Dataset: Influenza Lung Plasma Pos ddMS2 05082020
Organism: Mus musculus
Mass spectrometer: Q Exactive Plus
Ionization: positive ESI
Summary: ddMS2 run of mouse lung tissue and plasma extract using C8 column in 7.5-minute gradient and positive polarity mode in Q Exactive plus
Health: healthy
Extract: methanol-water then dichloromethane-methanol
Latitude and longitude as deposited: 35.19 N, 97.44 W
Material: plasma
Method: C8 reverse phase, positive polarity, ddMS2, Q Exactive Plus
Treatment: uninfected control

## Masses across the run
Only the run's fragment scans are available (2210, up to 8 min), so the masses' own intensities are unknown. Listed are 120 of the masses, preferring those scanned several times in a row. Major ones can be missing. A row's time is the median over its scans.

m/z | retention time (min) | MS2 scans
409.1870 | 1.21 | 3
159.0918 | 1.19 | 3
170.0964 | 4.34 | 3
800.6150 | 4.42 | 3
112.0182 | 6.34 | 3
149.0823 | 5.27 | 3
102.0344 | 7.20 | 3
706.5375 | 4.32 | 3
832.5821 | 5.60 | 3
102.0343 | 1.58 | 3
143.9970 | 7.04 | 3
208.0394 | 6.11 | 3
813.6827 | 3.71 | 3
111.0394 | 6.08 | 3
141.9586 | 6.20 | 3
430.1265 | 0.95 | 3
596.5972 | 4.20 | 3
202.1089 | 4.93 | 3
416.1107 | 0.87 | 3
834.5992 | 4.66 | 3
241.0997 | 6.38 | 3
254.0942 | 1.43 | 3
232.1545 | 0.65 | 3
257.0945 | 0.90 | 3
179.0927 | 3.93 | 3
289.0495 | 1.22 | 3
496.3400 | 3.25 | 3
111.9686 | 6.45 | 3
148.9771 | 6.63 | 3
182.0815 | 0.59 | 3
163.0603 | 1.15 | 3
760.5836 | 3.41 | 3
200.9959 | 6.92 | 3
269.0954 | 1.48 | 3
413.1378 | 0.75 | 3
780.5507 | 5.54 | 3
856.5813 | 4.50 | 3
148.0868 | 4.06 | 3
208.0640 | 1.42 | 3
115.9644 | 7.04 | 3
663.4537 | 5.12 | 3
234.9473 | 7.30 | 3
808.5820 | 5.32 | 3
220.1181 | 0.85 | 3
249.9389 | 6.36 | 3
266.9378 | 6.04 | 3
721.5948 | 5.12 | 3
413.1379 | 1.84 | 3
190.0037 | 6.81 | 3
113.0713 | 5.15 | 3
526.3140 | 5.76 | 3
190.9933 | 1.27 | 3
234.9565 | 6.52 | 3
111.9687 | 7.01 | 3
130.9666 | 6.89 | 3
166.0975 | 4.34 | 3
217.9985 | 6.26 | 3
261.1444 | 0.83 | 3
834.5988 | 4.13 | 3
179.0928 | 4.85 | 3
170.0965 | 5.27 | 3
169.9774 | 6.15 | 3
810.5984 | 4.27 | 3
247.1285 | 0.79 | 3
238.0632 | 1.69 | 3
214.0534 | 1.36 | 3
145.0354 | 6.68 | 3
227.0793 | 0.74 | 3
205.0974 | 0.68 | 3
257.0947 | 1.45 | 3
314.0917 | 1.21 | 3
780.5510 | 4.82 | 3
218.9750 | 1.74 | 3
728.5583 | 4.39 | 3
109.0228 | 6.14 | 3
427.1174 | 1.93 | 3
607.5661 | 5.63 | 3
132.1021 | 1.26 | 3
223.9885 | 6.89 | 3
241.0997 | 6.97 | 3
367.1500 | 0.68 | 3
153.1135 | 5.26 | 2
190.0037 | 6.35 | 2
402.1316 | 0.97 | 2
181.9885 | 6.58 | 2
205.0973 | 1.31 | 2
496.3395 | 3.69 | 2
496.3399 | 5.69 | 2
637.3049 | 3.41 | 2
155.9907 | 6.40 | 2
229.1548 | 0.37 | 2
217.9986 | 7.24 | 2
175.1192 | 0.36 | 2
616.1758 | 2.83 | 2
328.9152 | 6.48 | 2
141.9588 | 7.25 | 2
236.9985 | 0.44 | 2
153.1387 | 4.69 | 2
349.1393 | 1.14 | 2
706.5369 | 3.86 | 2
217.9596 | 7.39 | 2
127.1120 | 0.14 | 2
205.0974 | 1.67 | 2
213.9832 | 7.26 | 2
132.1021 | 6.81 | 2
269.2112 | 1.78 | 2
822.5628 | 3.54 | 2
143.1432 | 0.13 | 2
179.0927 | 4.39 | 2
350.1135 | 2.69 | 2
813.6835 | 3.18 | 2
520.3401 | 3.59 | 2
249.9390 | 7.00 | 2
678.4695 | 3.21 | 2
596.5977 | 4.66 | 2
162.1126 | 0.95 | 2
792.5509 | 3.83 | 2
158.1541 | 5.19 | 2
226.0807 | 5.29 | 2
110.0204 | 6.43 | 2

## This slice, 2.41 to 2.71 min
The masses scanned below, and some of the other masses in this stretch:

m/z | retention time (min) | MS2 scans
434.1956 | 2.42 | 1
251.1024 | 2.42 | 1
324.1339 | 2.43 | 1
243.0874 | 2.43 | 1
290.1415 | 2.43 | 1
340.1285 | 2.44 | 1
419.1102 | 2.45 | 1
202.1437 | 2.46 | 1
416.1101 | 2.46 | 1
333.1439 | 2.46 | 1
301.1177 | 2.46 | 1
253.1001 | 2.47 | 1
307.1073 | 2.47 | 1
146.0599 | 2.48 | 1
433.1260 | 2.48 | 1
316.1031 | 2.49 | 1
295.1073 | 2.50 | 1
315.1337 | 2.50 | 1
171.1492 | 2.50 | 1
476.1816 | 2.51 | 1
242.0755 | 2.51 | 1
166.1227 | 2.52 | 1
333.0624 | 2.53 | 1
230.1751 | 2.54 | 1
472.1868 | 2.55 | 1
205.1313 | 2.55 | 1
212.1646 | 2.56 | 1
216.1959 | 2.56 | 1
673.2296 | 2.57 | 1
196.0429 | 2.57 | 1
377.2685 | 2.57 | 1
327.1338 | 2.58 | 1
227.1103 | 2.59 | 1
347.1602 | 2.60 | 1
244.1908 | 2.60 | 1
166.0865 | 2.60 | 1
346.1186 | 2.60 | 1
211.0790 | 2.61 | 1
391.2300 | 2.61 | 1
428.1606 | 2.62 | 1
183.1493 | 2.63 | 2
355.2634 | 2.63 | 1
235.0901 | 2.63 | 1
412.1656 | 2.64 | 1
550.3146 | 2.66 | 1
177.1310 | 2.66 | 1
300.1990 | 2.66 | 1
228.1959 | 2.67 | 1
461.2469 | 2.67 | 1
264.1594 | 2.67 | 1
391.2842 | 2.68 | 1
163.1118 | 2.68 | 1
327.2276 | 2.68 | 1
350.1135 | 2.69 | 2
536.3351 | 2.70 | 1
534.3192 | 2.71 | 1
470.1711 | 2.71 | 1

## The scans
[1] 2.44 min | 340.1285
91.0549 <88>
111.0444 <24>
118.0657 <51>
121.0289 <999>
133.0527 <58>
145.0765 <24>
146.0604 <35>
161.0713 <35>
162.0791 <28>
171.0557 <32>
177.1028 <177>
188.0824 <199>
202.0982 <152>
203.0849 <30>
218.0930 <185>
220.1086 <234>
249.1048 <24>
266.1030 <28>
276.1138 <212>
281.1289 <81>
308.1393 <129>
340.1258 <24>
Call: Best ion formula, uncertain: C18H18N3O4+. Confidence 0.56.
Peak assignments: m/z 91.0549 C7H7+; m/z 118.0657 C8H8N+; m/z 121.0289 C7H5O2+; m/z 177.1028 C10H13N2O+; m/z 188.0824 C10H10N3O+; m/z 202.0982 C11H12N3O+; m/z 218.0930 C11H12N3O2+; m/z 220.1086 C11H14N3O2+; m/z 276.1138 C17H14N3O+; m/z 281.1289 C17H17N2O2+

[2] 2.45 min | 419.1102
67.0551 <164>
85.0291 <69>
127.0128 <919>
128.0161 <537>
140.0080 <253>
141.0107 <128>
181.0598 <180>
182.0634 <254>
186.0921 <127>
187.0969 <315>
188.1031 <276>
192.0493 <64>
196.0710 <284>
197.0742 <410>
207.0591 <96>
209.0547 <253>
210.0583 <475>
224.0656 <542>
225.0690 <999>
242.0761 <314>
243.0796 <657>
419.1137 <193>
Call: Losses from the precursor: C6H8O6 to 243.0796. Low-mass fragments fit 85.0291 C4H5O2+, 67.0551 C5H7+. No formula scored well. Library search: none.

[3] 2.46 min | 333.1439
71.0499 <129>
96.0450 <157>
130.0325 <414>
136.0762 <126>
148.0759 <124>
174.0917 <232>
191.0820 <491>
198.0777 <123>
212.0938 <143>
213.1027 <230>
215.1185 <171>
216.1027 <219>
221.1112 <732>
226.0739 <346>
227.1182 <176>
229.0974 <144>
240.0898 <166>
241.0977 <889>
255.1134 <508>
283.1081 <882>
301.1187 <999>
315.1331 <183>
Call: Reads as metal adduct ion. Confidence 0.56.

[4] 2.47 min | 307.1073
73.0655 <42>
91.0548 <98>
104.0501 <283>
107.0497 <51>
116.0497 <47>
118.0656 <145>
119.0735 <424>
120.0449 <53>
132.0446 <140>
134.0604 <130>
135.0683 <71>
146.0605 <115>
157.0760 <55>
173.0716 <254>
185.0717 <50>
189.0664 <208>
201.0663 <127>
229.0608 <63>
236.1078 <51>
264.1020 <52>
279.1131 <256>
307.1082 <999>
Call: C18H15N2O3+; most likely C18H14N2O3 as [M+H]+. No structure assigned. Confidence 0.86.
Structure candidates for C18H14N2O3 [M+H]+, most likely first: 11% O=c1[nH]c(=Cc2ccc(O)cc2)c(=O)[nH]c1=Cc1ccccc1; 6% 3-benzylidene-6-(phenoxymethylidene)piperazine-2,5-dione, O=c1[nH]c(=Cc2ccccc2)c(=O)[nH]c1=COc1ccccc1; 3% Oc1ccccc1C=c1nc(O)c(=Cc2ccccc2)nc1O (in silico); 3% O=c1[nH]c(=Cc2cccc(O)c2)c(=O)[nH]c1=Cc1ccccc1; 77% something else
Peak assignments: m/z 91.0548 C7H7+; m/z 104.0501 C7H6N+; m/z 107.0497 C7H7O+; m/z 116.0497 C8H6N+; m/z 118.0656 C8H8N+; m/z 119.0735 C8H9N+•; m/z 120.0449 C7H6NO+; m/z 132.0446 C8H6NO+; m/z 134.0604 C8H8NO+; m/z 135.0683 C8H9NO+•; m/z 146.0605 C9H8NO+; m/z 157.0760 C10H9N2+; m/z 173.0716 C10H9N2O+; m/z 185.0717 C11H9N2O+; m/z 189.0664 C10H9N2O2+; m/z 201.0663 C11H9N2O2+; m/z 236.1078 C16H14NO+; m/z 307.1082 C18H15N2O3+ precursor

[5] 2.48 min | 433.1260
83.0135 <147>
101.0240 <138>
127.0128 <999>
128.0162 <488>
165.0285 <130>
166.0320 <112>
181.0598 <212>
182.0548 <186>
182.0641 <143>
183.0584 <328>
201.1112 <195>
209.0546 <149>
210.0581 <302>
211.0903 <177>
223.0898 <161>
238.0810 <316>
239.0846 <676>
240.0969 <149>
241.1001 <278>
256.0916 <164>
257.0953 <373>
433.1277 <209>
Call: Losses from the precursor: C6H8O6 to 257.0953. Low-mass fragments fit 101.0240 C4H5O3+, 83.0135 C4H3O2+. No formula scored well. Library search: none.

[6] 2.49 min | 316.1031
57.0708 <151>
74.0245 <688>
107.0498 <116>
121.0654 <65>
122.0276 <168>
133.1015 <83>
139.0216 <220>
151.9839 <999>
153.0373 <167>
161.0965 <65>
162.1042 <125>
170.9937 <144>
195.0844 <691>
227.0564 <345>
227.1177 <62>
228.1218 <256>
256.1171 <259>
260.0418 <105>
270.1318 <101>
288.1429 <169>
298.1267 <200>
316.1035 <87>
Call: C14H22NO3S2+; most likely C14H21NO3S2 as [M+H]+. No structure assigned. Confidence 0.88.
Peak assignments: m/z 57.0708 C4H9+; m/z 74.0245 C2H4NO2+; m/z 107.0498 C7H7O+; m/z 121.0654 C8H9O+; m/z 122.0276 C3H8NO2S+; m/z 133.1015 C10H13+; m/z 139.0216 C7H7OS+; m/z 151.9839 C3H6NO2S2+; m/z 153.0373 C8H9OS+; m/z 161.0965 C11H13O+; m/z 162.1042 C11H14O+•; m/z 170.9937 C7H7OS2+; m/z 195.0844 C11H15OS+; m/z 227.0564 C11H15OS2+; m/z 260.0418 C10H14NO3S2+; m/z 316.1035 C14H22NO3S2+ precursor

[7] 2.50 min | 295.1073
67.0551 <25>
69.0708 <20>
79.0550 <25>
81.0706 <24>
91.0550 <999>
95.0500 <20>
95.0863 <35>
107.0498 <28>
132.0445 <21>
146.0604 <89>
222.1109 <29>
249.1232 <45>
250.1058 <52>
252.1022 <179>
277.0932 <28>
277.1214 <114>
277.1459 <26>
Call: Best ion formula, uncertain: C17H15N2O3+. Another ion of the same compound would help confirm this. Confidence 0.62.
Peak assignments: m/z 91.0550 C7H7+; m/z 146.0604 C9H8NO+

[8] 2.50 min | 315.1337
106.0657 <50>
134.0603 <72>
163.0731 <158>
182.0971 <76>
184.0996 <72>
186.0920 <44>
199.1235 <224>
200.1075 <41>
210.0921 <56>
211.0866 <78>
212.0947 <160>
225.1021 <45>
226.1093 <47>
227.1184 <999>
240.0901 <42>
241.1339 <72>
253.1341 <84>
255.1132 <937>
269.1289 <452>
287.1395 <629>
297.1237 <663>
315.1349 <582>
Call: [M+H]+ of C17H18N2O4; a weak lead is C=CC1=C(C)C(=O)NC1=Cc1[nH]c(C=O)c(CCC(=O)O)c1C or something close to it. Confidence 0.52.
Structure candidates for C17H18N2O4 [M+H]+, most likely first: 41% C=CC1=C(C)C(=O)NC1=Cc1[nH]c(C=O)c(CCC(=O)O)c1C; 23% C=CC1=C(C)C(=Cc2[nH]c(C=O)c(CCC(=O)O)c2C)NC1=O; 36% something else
Peak assignments: m/z 106.0657 C7H8N+; m/z 134.0603 C8H8NO+; m/z 163.0731 C5H11N2O4+; m/z 182.0971 C13H12N+; m/z 186.0920 C12H12NO+; m/z 199.1235 C13H15N2+; m/z 200.1075 C13H14NO+; m/z 210.0921 C14H12NO+; m/z 212.0947 C13H12N2O+•; m/z 226.1093 C11H16NO4+; m/z 227.1184 C14H15N2O+; m/z 241.1339 C15H17N2O+; m/z 253.1341 C16H17N2O+; m/z 255.1132 C15H15N2O2+; m/z 269.1289 C16H17N2O2+; m/z 287.1395 C16H19N2O3+; m/z 315.1349 C17H19N2O4+ precursor

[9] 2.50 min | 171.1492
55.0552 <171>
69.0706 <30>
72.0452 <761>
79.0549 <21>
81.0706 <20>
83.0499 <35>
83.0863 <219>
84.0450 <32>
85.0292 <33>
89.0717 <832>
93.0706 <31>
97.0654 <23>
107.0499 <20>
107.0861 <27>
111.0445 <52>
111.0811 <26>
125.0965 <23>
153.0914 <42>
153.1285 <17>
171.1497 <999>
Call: [M+H]+ of C9H18N2O; best candidate, uncertain: 3-Cyclohexyl-1,1-dimethylurea, CN(C)C(=O)NC1CCCCC1. Confidence 0.53.
Structure candidates for C9H18N2O [M+H]+, most likely first: 53% 3-Cyclohexyl-1,1-dimethylurea, CN(C)C(=O)NC1CCCCC1; 47% something else
Peak assignments: m/z 55.0552 C4H7+; m/z 72.0452 C3H6NO+; m/z 83.0499 C5H7O+; m/z 83.0863 C6H11+; m/z 89.0717 C3H9N2O+; m/z 171.1497 C9H19N2O+ precursor

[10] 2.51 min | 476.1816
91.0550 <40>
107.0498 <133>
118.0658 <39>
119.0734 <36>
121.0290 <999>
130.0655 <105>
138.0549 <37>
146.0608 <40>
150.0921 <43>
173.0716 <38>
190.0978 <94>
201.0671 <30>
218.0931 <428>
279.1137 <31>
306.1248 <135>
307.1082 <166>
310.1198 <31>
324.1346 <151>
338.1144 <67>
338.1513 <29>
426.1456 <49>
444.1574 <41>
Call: C26H26N3O6+; most likely C26H25N3O6 as [M+H]+. No structure assigned. Confidence 0.90.
Peak assignments: m/z 107.0498 C7H7O+; m/z 121.0290 C7H5O2+; m/z 130.0655 C9H8N+; m/z 146.0608 C9H8NO+; m/z 150.0921 C9H12NO+; m/z 190.0978 C10H12N3O+; m/z 218.0931 C11H12N3O2+; m/z 306.1248 C18H16N3O2+; m/z 307.1082 C18H15N2O3+; m/z 324.1346 C15H20N2O6+•; m/z 338.1144 C18H16N3O4+; m/z 426.1456 C25H20N3O4+; m/z 444.1574 C25H22N3O5+

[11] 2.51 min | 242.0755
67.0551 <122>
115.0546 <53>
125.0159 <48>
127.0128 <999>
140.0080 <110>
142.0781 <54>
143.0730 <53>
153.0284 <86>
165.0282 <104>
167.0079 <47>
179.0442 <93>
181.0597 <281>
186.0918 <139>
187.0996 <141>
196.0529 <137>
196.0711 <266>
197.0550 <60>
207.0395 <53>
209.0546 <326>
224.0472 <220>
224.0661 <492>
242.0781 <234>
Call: Best ion formula, uncertain: C12H15ClNO2+. What was isolated is the M+2 isotope of that ion.

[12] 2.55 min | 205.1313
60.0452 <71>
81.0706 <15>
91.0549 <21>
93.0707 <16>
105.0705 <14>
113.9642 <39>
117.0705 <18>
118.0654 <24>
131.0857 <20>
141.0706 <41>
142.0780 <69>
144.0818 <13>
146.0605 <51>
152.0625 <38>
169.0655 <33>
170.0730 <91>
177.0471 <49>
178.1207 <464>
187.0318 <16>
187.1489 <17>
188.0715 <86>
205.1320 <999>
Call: Best ion formula, uncertain: C10H18N2NaO+. A better scan would help confirm this. Confidence 0.75.
Peak assignments: m/z 60.0452 C2H6NO+; m/z 91.0549 C7H7+; m/z 118.0654 C8H8N+; m/z 131.0857 C10H11+; m/z 178.1207 C9H17NNaO+; m/z 205.1320 C10H18N2NaO+ precursor

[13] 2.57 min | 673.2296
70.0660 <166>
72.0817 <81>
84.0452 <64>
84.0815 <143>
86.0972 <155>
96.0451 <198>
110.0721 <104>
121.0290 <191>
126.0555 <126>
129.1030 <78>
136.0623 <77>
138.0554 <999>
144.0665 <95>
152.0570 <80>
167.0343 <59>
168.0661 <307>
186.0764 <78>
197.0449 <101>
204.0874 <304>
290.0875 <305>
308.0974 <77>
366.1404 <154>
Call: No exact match. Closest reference: 6'-SLN, CC(=O)NC1C(O)OC(CO)C(OC2OC(COC3(C(=O)O)CC(O)C(NC(C)=O)C(C(O)C(O)CO)O3)C(O)C(O)C2O)C1O ([M+H-H2O]+ 657.2349), shifted by +15.9949 (+O). That gives C25H41N2O19+. The formula is firmer than the structure.
Peak assignments: m/z 84.0452 C4H6NO+; m/z 96.0451 C5H6NO+; m/z 121.0290 C7H5O2+; m/z 126.0555 C6H8NO2+; m/z 138.0554 C7H8NO2+; m/z 144.0665 C6H10NO3+; m/z 167.0343 C8H7O4+; m/z 168.0661 C8H10NO3+; m/z 186.0764 C8H12NO4+; m/z 197.0449 C9H9O5+; m/z 204.0874 C8H14NO5+; m/z 290.0875 C11H16NO8+; m/z 366.1404 C14H24NO10+

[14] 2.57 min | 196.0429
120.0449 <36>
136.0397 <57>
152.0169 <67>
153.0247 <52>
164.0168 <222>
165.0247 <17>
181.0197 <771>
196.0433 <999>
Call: C9H10NO2S+; most likely C9H9NO2S as [M+H]+. No structure assigned. Confidence 0.81.
Peak assignments: m/z 120.0449 C7H6NO+; m/z 136.0397 C7H6NO2+; m/z 152.0169 C7H6NOS+; m/z 164.0168 C8H6NOS+; m/z 181.0197 C8H7NO2S+•; m/z 196.0433 C9H10NO2S+ precursor

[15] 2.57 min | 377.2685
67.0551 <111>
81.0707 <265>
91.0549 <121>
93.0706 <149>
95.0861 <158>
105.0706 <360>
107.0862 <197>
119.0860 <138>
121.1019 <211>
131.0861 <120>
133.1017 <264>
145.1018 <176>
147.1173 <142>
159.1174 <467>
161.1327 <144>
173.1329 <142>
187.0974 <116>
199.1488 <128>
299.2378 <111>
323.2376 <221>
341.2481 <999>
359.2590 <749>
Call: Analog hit: cholic acid | CC(CCC(=O)O)C1CCC2C3C(O)CC4CC(O)CCC4(C)C3CC(O)C12C | [M+H-H2O]+ | delta -14.0157 | -CH2. That gives C23H37O4+. Treat the relationship as a lead only.
Peak assignments: m/z 67.0551 C5H7+; m/z 81.0707 C6H9+; m/z 91.0549 C7H7+; m/z 93.0706 C7H9+; m/z 95.0861 C7H11+; m/z 105.0706 C8H9+; m/z 107.0862 C8H11+; m/z 119.0860 C9H11+; m/z 121.1019 C9H13+; m/z 131.0861 C10H11+; m/z 133.1017 C10H13+; m/z 145.1018 C11H13+; m/z 147.1173 C11H15+; m/z 159.1174 C12H15+; m/z 161.1327 C12H17+; m/z 173.1329 C13H17+; m/z 199.1488 C15H19+; m/z 323.2376 C23H31O+; m/z 341.2481 C23H33O2+; m/z 359.2590 C23H35O3+

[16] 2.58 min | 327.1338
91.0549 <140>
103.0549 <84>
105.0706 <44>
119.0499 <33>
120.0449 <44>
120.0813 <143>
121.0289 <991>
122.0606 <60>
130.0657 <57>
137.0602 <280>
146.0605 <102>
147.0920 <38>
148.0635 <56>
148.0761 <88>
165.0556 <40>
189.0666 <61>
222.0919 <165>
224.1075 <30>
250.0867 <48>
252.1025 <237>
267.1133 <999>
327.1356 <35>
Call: Best ion formula, uncertain: C18H19N2O4+. Confidence 0.80.
Peak assignments: m/z 91.0549 C7H7+; m/z 103.0549 C8H7+; m/z 105.0706 C8H9+; m/z 120.0449 C7H6NO+; m/z 120.0813 C8H10N+; m/z 121.0289 C7H5O2+; m/z 122.0606 C7H8NO+; m/z 130.0657 C9H8N+; m/z 137.0602 C8H9O2+; m/z 146.0605 C9H8NO+; m/z 148.0761 C9H10NO+; m/z 165.0556 C9H9O3+; m/z 189.0666 C10H9N2O2+; m/z 222.0919 C15H12NO+; m/z 250.0867 C16H12NO2+; m/z 252.1025 C16H14NO2+; m/z 267.1133 C16H15N2O2+; m/z 327.1356 C18H19N2O4+ precursor

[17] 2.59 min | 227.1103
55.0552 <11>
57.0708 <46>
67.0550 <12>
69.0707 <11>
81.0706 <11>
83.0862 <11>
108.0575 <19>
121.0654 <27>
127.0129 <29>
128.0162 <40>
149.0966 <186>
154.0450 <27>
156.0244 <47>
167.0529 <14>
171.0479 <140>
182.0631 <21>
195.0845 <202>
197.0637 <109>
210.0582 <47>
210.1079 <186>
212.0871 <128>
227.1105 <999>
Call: C12H19O2S+; most likely C12H18O2S as [M+H]+. No structure assigned. Confidence 0.94.
Peak assignments: m/z 55.0552 C4H7+; m/z 57.0708 C4H9+; m/z 67.0550 C5H7+; m/z 69.0707 C5H9+; m/z 81.0706 C6H9+; m/z 83.0862 C6H11+; m/z 121.0654 C8H9O+; m/z 149.0966 C10H13O+; m/z 154.0450 C8H10OS+•; m/z 156.0244 C7H8O2S+•; m/z 167.0529 C9H11OS+; m/z 171.0479 C8H11O2S+; m/z 195.0845 C11H15OS+; m/z 197.0637 C10H13O2S+; m/z 210.1079 C12H18OS+•; m/z 212.0871 C11H16O2S+•; m/z 227.1105 C12H19O2S+ precursor

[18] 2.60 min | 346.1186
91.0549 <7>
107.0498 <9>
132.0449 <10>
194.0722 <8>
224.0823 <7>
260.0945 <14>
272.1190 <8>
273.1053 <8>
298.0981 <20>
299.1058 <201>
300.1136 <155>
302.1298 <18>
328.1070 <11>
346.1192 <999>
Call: C20H16N3O3+; most likely C20H15N3O3 as [M+H]+. No structure assigned. Confidence 0.96.
Peak assignments: m/z 107.0498 C7H7O+; m/z 132.0449 C8H6NO+; m/z 194.0722 C12H8N3+; m/z 298.0981 C19H12N3O+; m/z 299.1058 C19H13N3O+•; m/z 300.1136 C19H14N3O+; m/z 302.1298 C19H16N3O+; m/z 346.1192 C20H16N3O3+ precursor

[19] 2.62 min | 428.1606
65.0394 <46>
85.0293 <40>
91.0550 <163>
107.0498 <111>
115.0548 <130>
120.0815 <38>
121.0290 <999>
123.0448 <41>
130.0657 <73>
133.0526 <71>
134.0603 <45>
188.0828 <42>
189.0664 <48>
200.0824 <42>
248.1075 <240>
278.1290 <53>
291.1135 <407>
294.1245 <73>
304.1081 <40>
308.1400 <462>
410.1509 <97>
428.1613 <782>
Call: C25H22N3O4+; most likely C25H21N3O4 as [M+H]+. No structure assigned. Confidence 0.76.
Peak assignments: m/z 65.0394 C5H5+; m/z 85.0293 C4H5O2+; m/z 91.0550 C7H7+; m/z 107.0498 C7H7O+; m/z 115.0548 C9H7+; m/z 121.0290 C7H5O2+; m/z 123.0448 C7H7O2+; m/z 130.0657 C9H8N+; m/z 134.0603 C8H8NO+; m/z 188.0828 C10H10N3O+; m/z 189.0664 C10H9N2O2+; m/z 200.0824 C11H10N3O+; m/z 248.1075 C17H14NO+; m/z 291.1135 C18H15N2O2+; m/z 294.1245 C17H16N3O2+; m/z 308.1400 C18H18N3O2+; m/z 410.1509 C25H20N3O3+; m/z 428.1613 C25H22N3O4+ precursor

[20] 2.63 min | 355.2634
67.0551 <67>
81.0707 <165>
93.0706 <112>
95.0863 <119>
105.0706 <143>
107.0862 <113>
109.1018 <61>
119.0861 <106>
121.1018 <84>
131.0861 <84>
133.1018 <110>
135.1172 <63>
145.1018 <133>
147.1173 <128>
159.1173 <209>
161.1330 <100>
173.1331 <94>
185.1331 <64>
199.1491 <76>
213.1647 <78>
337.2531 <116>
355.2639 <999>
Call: Composition C24H35O2+; not identified further. Confidence 1.00.
Peak assignments: m/z 67.0551 C5H7+; m/z 81.0707 C6H9+; m/z 93.0706 C7H9+; m/z 95.0863 C7H11+; m/z 105.0706 C8H9+; m/z 107.0862 C8H11+; m/z 109.1018 C8H13+; m/z 119.0861 C9H11+; m/z 121.1018 C9H13+; m/z 131.0861 C10H11+; m/z 133.1018 C10H13+; m/z 135.1172 C10H15+; m/z 145.1018 C11H13+; m/z 147.1173 C11H15+; m/z 159.1173 C12H15+; m/z 161.1330 C12H17+; m/z 173.1331 C13H17+; m/z 185.1331 C14H17+; m/z 199.1491 C15H19+; m/z 213.1647 C16H21+; m/z 355.2639 C24H35O2+ precursor

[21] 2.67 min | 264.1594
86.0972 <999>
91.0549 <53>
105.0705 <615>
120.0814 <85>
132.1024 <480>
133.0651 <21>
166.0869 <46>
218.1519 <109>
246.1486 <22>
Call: C15H22NO3+; most likely C15H21NO3 as [M+H]+. No structure assigned. Confidence 0.99.
Peak assignments: m/z 86.0972 C5H12N+; m/z 91.0549 C7H7+; m/z 105.0705 C8H9+; m/z 120.0814 C8H10N+; m/z 132.1024 C6H14NO2+; m/z 166.0869 C9H12NO2+

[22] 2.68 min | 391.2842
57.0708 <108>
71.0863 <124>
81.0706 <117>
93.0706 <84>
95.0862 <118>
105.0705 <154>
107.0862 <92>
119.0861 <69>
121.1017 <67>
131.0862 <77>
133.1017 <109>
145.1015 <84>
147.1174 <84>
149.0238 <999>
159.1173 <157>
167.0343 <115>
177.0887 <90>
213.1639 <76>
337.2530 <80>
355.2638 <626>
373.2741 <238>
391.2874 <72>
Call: Composition C24H39O4+; not identified further. Confidence 1.00.
Peak assignments: m/z 57.0708 C4H9+; m/z 71.0863 C5H11+; m/z 81.0706 C6H9+; m/z 93.0706 C7H9+; m/z 95.0862 C7H11+; m/z 105.0705 C8H9+; m/z 107.0862 C8H11+; m/z 119.0861 C9H11+; m/z 121.1017 C9H13+; m/z 131.0862 C10H11+; m/z 133.1017 C10H13+; m/z 145.1015 C11H13+; m/z 147.1174 C11H15+; m/z 149.0238 C8H5O3+; m/z 159.1173 C12H15+; m/z 167.0343 C8H7O4+; m/z 355.2638 C24H35O2+; m/z 391.2874 C24H39O4+ precursor

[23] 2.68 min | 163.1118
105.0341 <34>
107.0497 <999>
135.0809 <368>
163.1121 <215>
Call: Composition C11H15O+; not identified further. Confidence 1.00.
Structure candidates for C11H16O2 [M+H-H2O]+, most likely first: 18% 1-(4-ethoxyphenyl)propan-1-ol, CCOc1ccc(C(O)CC)cc1; 82% something else
Peak assignments: m/z 107.0497 C7H7O+; m/z 135.0809 C9H11O+; m/z 163.1121 C11H15O+ precursor

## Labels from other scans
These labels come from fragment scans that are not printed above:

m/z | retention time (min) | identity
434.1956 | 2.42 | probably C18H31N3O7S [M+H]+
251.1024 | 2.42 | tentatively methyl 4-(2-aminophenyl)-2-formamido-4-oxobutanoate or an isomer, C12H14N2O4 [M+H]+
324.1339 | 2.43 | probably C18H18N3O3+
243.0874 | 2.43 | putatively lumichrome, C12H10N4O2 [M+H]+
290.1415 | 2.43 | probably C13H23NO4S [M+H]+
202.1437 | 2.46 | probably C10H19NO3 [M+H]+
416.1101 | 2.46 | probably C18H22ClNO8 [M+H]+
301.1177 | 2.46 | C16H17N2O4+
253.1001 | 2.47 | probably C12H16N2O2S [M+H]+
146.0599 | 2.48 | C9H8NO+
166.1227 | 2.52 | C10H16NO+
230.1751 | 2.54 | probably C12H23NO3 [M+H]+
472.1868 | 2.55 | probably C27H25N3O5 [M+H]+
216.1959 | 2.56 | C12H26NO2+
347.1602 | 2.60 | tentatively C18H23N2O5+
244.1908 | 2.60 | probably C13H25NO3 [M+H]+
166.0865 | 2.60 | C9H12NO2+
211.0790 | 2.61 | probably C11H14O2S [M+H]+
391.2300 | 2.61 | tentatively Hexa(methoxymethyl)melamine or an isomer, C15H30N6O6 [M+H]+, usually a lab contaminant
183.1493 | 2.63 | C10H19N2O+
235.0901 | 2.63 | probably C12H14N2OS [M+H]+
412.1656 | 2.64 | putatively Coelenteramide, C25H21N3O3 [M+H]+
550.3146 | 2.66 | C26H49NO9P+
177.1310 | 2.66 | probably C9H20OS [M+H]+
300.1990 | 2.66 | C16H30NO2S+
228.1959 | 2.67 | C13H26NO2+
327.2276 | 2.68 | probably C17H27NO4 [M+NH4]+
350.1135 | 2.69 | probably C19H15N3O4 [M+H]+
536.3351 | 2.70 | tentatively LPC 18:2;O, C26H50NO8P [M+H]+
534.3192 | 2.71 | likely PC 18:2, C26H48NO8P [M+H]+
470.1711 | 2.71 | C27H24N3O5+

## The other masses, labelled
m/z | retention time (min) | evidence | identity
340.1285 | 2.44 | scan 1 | tentatively C18H18N3O4+
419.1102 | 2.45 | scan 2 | not assigned
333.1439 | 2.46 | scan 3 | probably a metal adduct ion
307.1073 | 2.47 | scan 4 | probably C18H14N2O3 [M+H]+
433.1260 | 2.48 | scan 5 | not assigned
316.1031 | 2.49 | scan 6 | probably C14H21NO3S2 [M+H]+
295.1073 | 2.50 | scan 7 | tentatively C17H15N2O3+
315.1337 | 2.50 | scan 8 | tentatively C=CC1=C(C)C(=O)NC1=Cc1[nH]c(C=O)c(CCC(=O)O)c1C or an isomer, C17H18N2O4 [M+H]+
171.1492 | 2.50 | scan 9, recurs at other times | tentatively 3-Cyclohexyl-1,1-dimethylurea, C9H18N2O [M+H]+ (perhaps background, or a peak's tail)
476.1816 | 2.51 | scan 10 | probably C26H25N3O6 [M+H]+
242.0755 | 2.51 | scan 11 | perhaps an isotope peak of C12H15ClNO2+
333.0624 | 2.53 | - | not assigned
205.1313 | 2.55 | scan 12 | tentatively C10H18N2NaO+
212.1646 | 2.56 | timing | probably [M+H-H2O]+ of the molecule that gives 230.1751 (C12H23NO3)
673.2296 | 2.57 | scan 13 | C25H41N2O19+
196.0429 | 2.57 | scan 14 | probably C9H9NO2S [M+H]+
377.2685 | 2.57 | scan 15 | C23H37O4+
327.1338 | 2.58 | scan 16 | tentatively C18H19N2O4+
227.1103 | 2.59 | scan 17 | probably C12H18O2S [M+H]+
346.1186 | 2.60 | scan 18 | probably C20H15N3O3 [M+H]+
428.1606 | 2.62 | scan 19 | probably C25H21N3O4 [M+H]+
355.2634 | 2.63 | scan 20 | C24H35O2+
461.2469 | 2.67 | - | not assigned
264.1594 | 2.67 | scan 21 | probably C15H21NO3 [M+H]+
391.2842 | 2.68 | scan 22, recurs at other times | C24H39O4+ (perhaps background, or a peak's tail)
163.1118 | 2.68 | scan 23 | C11H15O+

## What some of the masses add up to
- At 2.54 min, 2 masses probably come from one molecule, C12H23NO3: 230.1751 [M+H]+ and 212.1646 [M+H-H2O]+.